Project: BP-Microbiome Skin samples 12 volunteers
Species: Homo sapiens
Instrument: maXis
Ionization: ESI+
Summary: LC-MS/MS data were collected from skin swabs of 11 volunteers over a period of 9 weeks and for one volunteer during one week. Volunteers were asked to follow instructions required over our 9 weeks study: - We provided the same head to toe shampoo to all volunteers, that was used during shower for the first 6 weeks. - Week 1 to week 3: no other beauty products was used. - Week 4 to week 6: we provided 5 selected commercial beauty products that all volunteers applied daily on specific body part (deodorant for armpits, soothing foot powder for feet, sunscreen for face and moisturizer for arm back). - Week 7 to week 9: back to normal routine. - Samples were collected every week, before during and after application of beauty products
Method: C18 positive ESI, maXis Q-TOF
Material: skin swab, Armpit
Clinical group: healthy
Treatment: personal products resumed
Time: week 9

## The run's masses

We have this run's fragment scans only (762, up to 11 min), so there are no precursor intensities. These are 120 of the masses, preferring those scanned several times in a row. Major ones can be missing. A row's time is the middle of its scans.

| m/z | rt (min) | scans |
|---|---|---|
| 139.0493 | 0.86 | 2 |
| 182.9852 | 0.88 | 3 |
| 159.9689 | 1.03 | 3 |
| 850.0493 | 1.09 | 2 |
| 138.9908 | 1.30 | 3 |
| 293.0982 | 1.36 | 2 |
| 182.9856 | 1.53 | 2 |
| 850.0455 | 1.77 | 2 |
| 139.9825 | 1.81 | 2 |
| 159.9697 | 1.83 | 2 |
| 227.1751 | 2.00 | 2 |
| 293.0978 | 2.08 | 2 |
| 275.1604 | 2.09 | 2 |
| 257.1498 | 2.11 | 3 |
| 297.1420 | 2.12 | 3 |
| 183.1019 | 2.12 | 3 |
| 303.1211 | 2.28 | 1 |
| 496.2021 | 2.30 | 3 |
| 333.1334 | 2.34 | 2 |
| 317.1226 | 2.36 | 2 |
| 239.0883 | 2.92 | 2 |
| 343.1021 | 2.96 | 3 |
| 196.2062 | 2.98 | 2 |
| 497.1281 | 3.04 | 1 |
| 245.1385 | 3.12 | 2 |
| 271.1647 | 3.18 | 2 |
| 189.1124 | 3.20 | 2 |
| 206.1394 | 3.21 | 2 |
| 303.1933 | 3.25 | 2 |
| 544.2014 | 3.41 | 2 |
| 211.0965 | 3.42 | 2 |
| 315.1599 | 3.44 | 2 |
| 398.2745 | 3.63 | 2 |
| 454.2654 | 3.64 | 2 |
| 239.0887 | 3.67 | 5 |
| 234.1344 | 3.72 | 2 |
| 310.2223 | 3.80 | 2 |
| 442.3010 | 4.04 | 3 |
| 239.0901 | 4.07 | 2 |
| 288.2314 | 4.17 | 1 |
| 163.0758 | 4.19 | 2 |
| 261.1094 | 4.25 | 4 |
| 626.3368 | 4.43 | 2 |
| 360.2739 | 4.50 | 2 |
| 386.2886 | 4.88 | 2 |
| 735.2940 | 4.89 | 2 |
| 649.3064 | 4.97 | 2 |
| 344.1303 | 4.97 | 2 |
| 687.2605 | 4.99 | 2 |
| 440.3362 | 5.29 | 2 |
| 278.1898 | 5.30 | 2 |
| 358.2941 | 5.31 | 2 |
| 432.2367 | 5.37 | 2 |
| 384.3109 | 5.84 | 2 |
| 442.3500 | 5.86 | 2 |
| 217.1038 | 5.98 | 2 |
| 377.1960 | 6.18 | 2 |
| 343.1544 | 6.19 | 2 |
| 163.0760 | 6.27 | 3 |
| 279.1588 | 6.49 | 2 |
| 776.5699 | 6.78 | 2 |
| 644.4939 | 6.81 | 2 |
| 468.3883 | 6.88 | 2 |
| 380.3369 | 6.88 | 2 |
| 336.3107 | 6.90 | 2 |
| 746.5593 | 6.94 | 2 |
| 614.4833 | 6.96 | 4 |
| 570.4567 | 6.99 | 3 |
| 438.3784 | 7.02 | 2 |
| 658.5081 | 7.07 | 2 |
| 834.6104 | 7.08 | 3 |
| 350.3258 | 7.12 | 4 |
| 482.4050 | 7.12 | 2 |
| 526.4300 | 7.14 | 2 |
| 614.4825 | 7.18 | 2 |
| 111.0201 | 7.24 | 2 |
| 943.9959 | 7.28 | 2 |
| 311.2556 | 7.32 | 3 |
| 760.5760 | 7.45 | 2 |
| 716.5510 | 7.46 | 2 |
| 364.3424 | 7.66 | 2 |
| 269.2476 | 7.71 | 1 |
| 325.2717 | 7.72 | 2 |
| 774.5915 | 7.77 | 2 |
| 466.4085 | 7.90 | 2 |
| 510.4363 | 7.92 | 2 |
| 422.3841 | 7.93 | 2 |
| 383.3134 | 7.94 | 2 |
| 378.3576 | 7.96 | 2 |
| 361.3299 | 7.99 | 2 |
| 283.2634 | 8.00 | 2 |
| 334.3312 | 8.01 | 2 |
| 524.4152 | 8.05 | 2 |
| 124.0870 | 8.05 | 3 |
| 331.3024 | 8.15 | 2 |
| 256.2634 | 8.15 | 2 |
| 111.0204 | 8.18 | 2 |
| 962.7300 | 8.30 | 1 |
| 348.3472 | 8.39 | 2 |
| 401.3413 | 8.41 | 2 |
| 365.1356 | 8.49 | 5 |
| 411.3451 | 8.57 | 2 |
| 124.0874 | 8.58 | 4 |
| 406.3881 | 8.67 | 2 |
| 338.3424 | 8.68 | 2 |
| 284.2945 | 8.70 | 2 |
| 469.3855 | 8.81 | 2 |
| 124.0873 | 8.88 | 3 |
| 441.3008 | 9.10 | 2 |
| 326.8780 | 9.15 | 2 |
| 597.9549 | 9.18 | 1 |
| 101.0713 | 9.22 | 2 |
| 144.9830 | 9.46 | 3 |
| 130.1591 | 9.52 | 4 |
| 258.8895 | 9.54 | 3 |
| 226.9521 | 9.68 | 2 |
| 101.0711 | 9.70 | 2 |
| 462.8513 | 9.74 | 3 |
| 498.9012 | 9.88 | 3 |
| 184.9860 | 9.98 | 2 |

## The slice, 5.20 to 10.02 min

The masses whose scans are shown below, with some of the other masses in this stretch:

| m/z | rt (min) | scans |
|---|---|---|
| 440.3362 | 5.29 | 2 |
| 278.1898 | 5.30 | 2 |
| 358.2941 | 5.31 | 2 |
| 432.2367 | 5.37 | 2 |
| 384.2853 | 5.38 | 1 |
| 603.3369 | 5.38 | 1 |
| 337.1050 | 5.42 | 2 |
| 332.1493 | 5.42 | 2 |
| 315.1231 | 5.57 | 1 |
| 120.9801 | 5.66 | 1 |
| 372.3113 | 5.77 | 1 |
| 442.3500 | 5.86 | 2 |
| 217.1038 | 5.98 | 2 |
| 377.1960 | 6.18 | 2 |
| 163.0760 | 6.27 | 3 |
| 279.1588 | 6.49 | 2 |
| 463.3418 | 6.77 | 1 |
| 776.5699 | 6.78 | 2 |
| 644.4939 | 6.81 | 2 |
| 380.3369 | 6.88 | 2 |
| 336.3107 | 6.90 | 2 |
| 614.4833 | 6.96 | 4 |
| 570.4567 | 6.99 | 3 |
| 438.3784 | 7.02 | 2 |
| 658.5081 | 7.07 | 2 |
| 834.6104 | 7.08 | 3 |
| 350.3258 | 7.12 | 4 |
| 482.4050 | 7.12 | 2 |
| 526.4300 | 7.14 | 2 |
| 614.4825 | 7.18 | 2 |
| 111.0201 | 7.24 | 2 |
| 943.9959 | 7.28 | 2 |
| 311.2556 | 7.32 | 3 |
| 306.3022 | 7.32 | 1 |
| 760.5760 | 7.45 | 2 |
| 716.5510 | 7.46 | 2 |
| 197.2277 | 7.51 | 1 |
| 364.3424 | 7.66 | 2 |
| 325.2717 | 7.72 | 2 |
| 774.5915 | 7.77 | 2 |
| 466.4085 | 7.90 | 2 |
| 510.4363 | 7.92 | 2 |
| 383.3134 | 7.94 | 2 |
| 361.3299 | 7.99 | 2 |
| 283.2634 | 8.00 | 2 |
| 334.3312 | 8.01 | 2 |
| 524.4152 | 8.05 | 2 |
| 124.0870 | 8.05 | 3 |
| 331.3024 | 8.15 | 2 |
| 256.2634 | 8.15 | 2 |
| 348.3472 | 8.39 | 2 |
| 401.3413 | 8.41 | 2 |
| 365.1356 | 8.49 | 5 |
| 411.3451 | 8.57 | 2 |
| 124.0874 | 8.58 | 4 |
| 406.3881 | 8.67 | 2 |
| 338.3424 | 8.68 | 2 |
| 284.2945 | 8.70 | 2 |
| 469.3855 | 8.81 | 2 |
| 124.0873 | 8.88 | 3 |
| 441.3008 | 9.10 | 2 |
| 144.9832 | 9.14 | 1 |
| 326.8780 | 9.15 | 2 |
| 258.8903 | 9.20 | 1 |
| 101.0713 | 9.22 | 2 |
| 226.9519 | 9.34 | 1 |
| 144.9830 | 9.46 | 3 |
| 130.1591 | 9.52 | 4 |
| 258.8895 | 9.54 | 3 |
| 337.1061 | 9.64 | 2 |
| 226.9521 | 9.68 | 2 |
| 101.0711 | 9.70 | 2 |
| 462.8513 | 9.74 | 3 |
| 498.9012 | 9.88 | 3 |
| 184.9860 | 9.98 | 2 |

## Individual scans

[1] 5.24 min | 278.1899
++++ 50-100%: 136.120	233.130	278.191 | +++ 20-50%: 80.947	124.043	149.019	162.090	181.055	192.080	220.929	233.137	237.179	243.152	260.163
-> Best ion formula, uncertain: C20H24N+. This scan alone may not settle the call. Some main peaks are unassigned, so the spectrum may be mixed.

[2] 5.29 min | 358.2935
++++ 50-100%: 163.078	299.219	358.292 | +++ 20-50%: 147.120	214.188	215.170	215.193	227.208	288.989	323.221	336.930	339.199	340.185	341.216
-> Best ion formula, uncertain: C20H40NO4+. This scan alone may not settle the call. Some main peaks are unassigned, so the spectrum may be mixed.

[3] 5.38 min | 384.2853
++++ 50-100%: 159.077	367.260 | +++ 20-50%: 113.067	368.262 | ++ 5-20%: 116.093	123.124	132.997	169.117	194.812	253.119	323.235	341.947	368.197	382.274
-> Best ion formula, uncertain: C20H38N3O4+.

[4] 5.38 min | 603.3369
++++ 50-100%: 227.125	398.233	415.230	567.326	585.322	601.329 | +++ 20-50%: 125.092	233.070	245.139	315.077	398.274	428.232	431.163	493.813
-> Best ion formula, uncertain: C30H51O12+. This scan alone may not settle the call. Some main peaks are unassigned, so the spectrum may be mixed.

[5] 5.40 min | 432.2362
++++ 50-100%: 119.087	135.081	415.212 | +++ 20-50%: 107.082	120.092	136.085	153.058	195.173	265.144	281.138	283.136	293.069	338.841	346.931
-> Ion formula C24H34NO6+; adduct and structure open. This scan alone may not settle the call.
Assigned peaks:
  415.212 = C24H31O6+ (NH3 lost)
  281.138 = C15H21O5+
  265.144 = C15H21O4+
  195.173 = C13H23O+
  135.081 = C9H11O+
  119.087 = C9H11+

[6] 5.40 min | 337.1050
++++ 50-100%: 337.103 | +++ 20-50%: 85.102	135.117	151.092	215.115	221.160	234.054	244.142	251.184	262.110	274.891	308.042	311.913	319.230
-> Best ion formula, uncertain: C18H18NaO5+. Another ion of the same compound would help confirm this. Some main peaks are unassigned, so the spectrum may be mixed.

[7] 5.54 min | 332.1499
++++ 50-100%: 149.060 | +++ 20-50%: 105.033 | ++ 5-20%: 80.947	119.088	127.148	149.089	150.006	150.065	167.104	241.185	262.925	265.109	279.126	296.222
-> Best ion formula, uncertain: C18H22NO5+.
Assigned peaks:
  265.109 = C14H17O5+ (C4H5N lost)
  149.060 = C9H9O2+
  105.033 = C7H5O+

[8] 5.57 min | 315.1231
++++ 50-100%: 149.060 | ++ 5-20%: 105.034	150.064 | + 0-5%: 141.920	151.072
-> Likely Diethylene glycol dibenzoate, O=C(OCCOCCOC(=O)c1ccccc1)c1ccccc1 (C18H18O5, [M+H]+). This scan alone may not settle the call.
Possible structures for C18H18O5 [M+H]+ (probability):
  Diethylene glycol dibenzoate, O=C(OCCOCCOC(=O)c1ccccc1)c1ccccc1, p=0.87
  other, p=0.13
Assigned peaks:
  149.060 = C9H9O2+
  105.034 = C7H5O+ benzoyl

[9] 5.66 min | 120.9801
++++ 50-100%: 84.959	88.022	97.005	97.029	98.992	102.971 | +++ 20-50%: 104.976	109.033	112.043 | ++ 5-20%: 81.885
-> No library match. No formula scored well. Neutral losses: 2 H2O to 84.959.

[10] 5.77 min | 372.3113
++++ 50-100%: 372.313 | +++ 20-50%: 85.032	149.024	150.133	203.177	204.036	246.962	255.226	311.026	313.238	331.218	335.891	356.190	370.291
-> Best ion formula, uncertain: C21H42NO4+. This scan alone may not settle the call. Some main peaks are unassigned, so the spectrum may be mixed.

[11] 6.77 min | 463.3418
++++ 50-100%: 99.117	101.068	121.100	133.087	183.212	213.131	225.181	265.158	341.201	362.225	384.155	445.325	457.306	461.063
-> Best ion formula, uncertain: C28H47O5+. Some main peaks are unassigned, so the spectrum may be mixed.

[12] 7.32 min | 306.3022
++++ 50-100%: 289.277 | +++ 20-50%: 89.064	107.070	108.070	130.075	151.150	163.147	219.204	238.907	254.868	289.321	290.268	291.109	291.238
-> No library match. No formula scored well. Neutral losses: NH3 to 289.277. Small ions: 107.070 C4H11O3+.

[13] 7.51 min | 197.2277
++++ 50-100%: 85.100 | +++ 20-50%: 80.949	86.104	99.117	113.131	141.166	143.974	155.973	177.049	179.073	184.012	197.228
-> Best ion formula, uncertain: C14H29+. This scan alone may not settle the call. Some main peaks are unassigned, so the spectrum may be mixed.

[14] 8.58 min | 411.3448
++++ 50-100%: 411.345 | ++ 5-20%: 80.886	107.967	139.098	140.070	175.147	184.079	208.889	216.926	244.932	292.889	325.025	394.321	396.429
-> Best ion formula, uncertain: C23H48NaO4+. Another ion of the same compound would help confirm this.

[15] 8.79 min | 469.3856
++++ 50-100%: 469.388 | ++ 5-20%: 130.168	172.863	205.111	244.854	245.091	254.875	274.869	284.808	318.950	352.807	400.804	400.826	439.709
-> Best ion formula, uncertain: C26H54NaO5+. Another ion of the same compound would help confirm this.

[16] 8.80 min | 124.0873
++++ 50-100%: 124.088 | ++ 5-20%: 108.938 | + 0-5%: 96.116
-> Best ion formula, uncertain: C6H10N3+. This scan alone may not settle the call.

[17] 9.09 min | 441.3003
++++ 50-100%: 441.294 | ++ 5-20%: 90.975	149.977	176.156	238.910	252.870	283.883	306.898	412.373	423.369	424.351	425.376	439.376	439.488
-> Ion formula C26H42NaO4+; adduct and structure open. Another ion of the same compound would help confirm this.

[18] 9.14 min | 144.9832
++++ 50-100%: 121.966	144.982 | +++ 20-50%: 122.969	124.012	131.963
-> Best ion formula, uncertain: C5H2N2NaS+.

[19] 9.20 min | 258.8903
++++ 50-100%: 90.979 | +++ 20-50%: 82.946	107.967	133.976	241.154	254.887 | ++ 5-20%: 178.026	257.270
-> Likely inorganic or metal-containing ion. This scan alone may not settle the call.

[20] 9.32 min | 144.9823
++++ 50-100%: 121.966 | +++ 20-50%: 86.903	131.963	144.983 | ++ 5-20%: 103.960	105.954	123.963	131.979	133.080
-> Likely inorganic or metal-containing ion.

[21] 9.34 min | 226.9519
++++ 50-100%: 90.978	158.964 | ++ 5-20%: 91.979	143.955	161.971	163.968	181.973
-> Likely salt cluster ion.

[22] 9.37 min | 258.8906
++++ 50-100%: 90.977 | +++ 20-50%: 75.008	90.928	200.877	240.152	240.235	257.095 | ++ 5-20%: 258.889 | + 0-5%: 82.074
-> Likely inorganic or metal-containing ion. This scan alone may not settle the call.

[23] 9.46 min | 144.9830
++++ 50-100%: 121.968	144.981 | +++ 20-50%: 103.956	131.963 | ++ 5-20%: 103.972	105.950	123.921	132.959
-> Reads as chromium adduct ion (CrC2H7NO3+).

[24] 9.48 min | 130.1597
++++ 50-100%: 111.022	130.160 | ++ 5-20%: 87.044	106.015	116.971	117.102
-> Best ion formula, uncertain: C8H20N+.

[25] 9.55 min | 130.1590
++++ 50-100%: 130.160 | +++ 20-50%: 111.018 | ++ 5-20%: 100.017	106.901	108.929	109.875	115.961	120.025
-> Ion formula C8H20N+; adduct and structure open. This scan alone may not settle the call.

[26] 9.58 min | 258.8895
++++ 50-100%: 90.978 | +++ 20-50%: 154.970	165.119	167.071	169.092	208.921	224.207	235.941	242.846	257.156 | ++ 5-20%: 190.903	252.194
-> Likely inorganic or metal-containing ion. This scan alone may not settle the call.

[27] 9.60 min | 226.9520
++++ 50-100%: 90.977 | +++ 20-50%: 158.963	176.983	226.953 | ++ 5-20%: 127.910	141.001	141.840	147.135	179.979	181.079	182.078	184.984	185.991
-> Likely salt cluster ion. This scan alone may not settle the call.

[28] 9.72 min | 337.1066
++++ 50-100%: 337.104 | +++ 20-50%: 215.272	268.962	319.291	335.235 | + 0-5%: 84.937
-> Best ion formula, uncertain: C20H17O5+. Some main peaks are unassigned, so the spectrum may be mixed.

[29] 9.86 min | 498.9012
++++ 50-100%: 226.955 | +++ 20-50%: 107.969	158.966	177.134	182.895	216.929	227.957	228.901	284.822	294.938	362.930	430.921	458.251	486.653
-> Likely salt cluster ion. This scan alone may not settle the call.

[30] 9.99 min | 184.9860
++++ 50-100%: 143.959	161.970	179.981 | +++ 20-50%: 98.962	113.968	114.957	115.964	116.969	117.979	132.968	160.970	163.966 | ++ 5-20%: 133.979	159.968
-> Likely inorganic or metal-containing ion. This scan alone may not settle the call.

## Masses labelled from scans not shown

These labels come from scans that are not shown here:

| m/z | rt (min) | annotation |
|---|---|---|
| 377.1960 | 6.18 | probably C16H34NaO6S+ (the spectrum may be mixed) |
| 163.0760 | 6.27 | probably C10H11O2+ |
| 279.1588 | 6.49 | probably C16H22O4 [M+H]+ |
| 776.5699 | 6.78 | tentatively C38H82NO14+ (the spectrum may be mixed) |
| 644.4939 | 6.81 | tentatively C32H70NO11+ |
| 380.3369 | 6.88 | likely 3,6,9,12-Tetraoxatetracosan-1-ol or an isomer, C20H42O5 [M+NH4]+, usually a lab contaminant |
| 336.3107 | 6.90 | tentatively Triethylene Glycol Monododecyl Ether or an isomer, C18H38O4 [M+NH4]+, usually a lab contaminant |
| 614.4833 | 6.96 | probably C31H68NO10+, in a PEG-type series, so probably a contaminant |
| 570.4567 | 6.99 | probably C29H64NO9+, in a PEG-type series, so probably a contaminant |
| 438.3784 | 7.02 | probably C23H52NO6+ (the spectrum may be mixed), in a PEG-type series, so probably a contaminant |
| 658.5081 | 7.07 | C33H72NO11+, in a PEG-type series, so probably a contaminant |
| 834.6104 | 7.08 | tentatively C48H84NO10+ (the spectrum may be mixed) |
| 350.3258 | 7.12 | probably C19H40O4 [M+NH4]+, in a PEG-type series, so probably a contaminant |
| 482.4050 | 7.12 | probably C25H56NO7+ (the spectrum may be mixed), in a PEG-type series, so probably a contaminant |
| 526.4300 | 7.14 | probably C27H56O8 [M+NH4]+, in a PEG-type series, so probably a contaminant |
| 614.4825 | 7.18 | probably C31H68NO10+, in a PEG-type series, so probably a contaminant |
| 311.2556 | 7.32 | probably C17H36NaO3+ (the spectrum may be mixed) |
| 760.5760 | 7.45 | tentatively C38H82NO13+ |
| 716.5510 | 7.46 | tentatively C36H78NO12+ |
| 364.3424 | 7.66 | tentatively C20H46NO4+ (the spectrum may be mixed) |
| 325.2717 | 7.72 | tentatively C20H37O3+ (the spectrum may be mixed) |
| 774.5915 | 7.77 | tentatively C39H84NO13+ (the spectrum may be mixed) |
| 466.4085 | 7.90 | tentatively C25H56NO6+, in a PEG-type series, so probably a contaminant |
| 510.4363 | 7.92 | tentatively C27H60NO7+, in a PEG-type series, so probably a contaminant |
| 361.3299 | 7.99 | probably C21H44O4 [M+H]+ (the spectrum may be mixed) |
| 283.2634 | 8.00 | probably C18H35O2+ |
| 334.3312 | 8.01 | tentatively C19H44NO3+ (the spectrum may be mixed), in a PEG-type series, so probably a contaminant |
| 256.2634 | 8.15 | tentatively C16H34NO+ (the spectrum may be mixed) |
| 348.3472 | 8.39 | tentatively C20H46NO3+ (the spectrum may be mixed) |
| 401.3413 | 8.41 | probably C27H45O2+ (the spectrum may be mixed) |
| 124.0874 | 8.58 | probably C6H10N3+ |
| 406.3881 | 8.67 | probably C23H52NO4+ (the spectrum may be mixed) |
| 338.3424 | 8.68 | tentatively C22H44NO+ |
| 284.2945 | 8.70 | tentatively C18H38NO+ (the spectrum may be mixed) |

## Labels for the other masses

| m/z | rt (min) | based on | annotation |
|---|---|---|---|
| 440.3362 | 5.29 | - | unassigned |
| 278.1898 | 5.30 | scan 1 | tentatively C20H24N+ (the spectrum may be mixed) |
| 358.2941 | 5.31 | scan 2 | tentatively C20H40NO4+ (the spectrum may be mixed) |
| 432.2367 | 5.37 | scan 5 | probably C24H34NO6+ |
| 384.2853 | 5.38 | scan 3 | tentatively C20H38N3O4+ |
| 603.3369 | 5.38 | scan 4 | tentatively C30H51O12+ (the spectrum may be mixed) |
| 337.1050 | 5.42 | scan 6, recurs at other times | tentatively C18H18NaO5+ (the spectrum may be mixed) (perhaps background, or a peak's tail) |
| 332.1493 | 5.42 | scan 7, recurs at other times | tentatively C18H22NO5+ (perhaps background, or a peak's tail) |
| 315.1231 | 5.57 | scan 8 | likely Diethylene glycol dibenzoate, C18H18O5 [M+H]+, usually a lab contaminant |
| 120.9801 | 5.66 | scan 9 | unassigned |
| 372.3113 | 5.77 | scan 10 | tentatively C21H42NO4+ (the spectrum may be mixed) |
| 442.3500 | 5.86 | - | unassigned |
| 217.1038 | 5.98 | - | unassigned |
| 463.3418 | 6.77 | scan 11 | tentatively C28H47O5+ (the spectrum may be mixed) |
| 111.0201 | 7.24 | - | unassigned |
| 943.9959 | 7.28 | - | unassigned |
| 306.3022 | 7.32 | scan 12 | unassigned |
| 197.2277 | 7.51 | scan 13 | tentatively C14H29+ (the spectrum may be mixed) |
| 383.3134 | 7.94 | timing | probably [M+Na]+ of the molecule that gives 361.3299 (C21H44O4) |
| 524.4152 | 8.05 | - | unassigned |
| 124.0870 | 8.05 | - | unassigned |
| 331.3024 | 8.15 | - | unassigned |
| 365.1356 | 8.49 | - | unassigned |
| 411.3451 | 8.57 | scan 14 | tentatively C23H48NaO4+ |
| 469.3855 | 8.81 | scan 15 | tentatively C26H54NaO5+ |
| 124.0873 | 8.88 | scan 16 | tentatively C6H10N3+ |
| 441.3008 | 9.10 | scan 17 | probably C26H42NaO4+ |
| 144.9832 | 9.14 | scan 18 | tentatively C5H2N2NaS+ |
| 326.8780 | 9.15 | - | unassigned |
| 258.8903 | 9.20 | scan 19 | probably an inorganic or metal-containing ion |
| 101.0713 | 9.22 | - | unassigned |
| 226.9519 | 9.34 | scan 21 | probably a salt cluster ion |
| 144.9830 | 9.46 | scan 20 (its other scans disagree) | probably an inorganic or metal-containing ion |
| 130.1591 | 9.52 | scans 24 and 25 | tentatively C8H20N+ |
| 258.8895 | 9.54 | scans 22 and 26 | probably an inorganic or metal-containing ion |
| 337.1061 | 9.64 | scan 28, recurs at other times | tentatively C20H17O5+ (the spectrum may be mixed) (perhaps background, or a peak's tail) |
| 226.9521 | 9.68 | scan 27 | probably a salt cluster ion |
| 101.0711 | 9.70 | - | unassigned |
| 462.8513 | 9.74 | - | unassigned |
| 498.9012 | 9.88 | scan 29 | probably a salt cluster ion |
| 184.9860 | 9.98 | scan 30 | probably an inorganic or metal-containing ion |

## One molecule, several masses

- At 7.99 min, 2 masses probably come from one molecule, C21H44O4: 361.3299 [M+H]+ and 383.3134 [M+Na]+.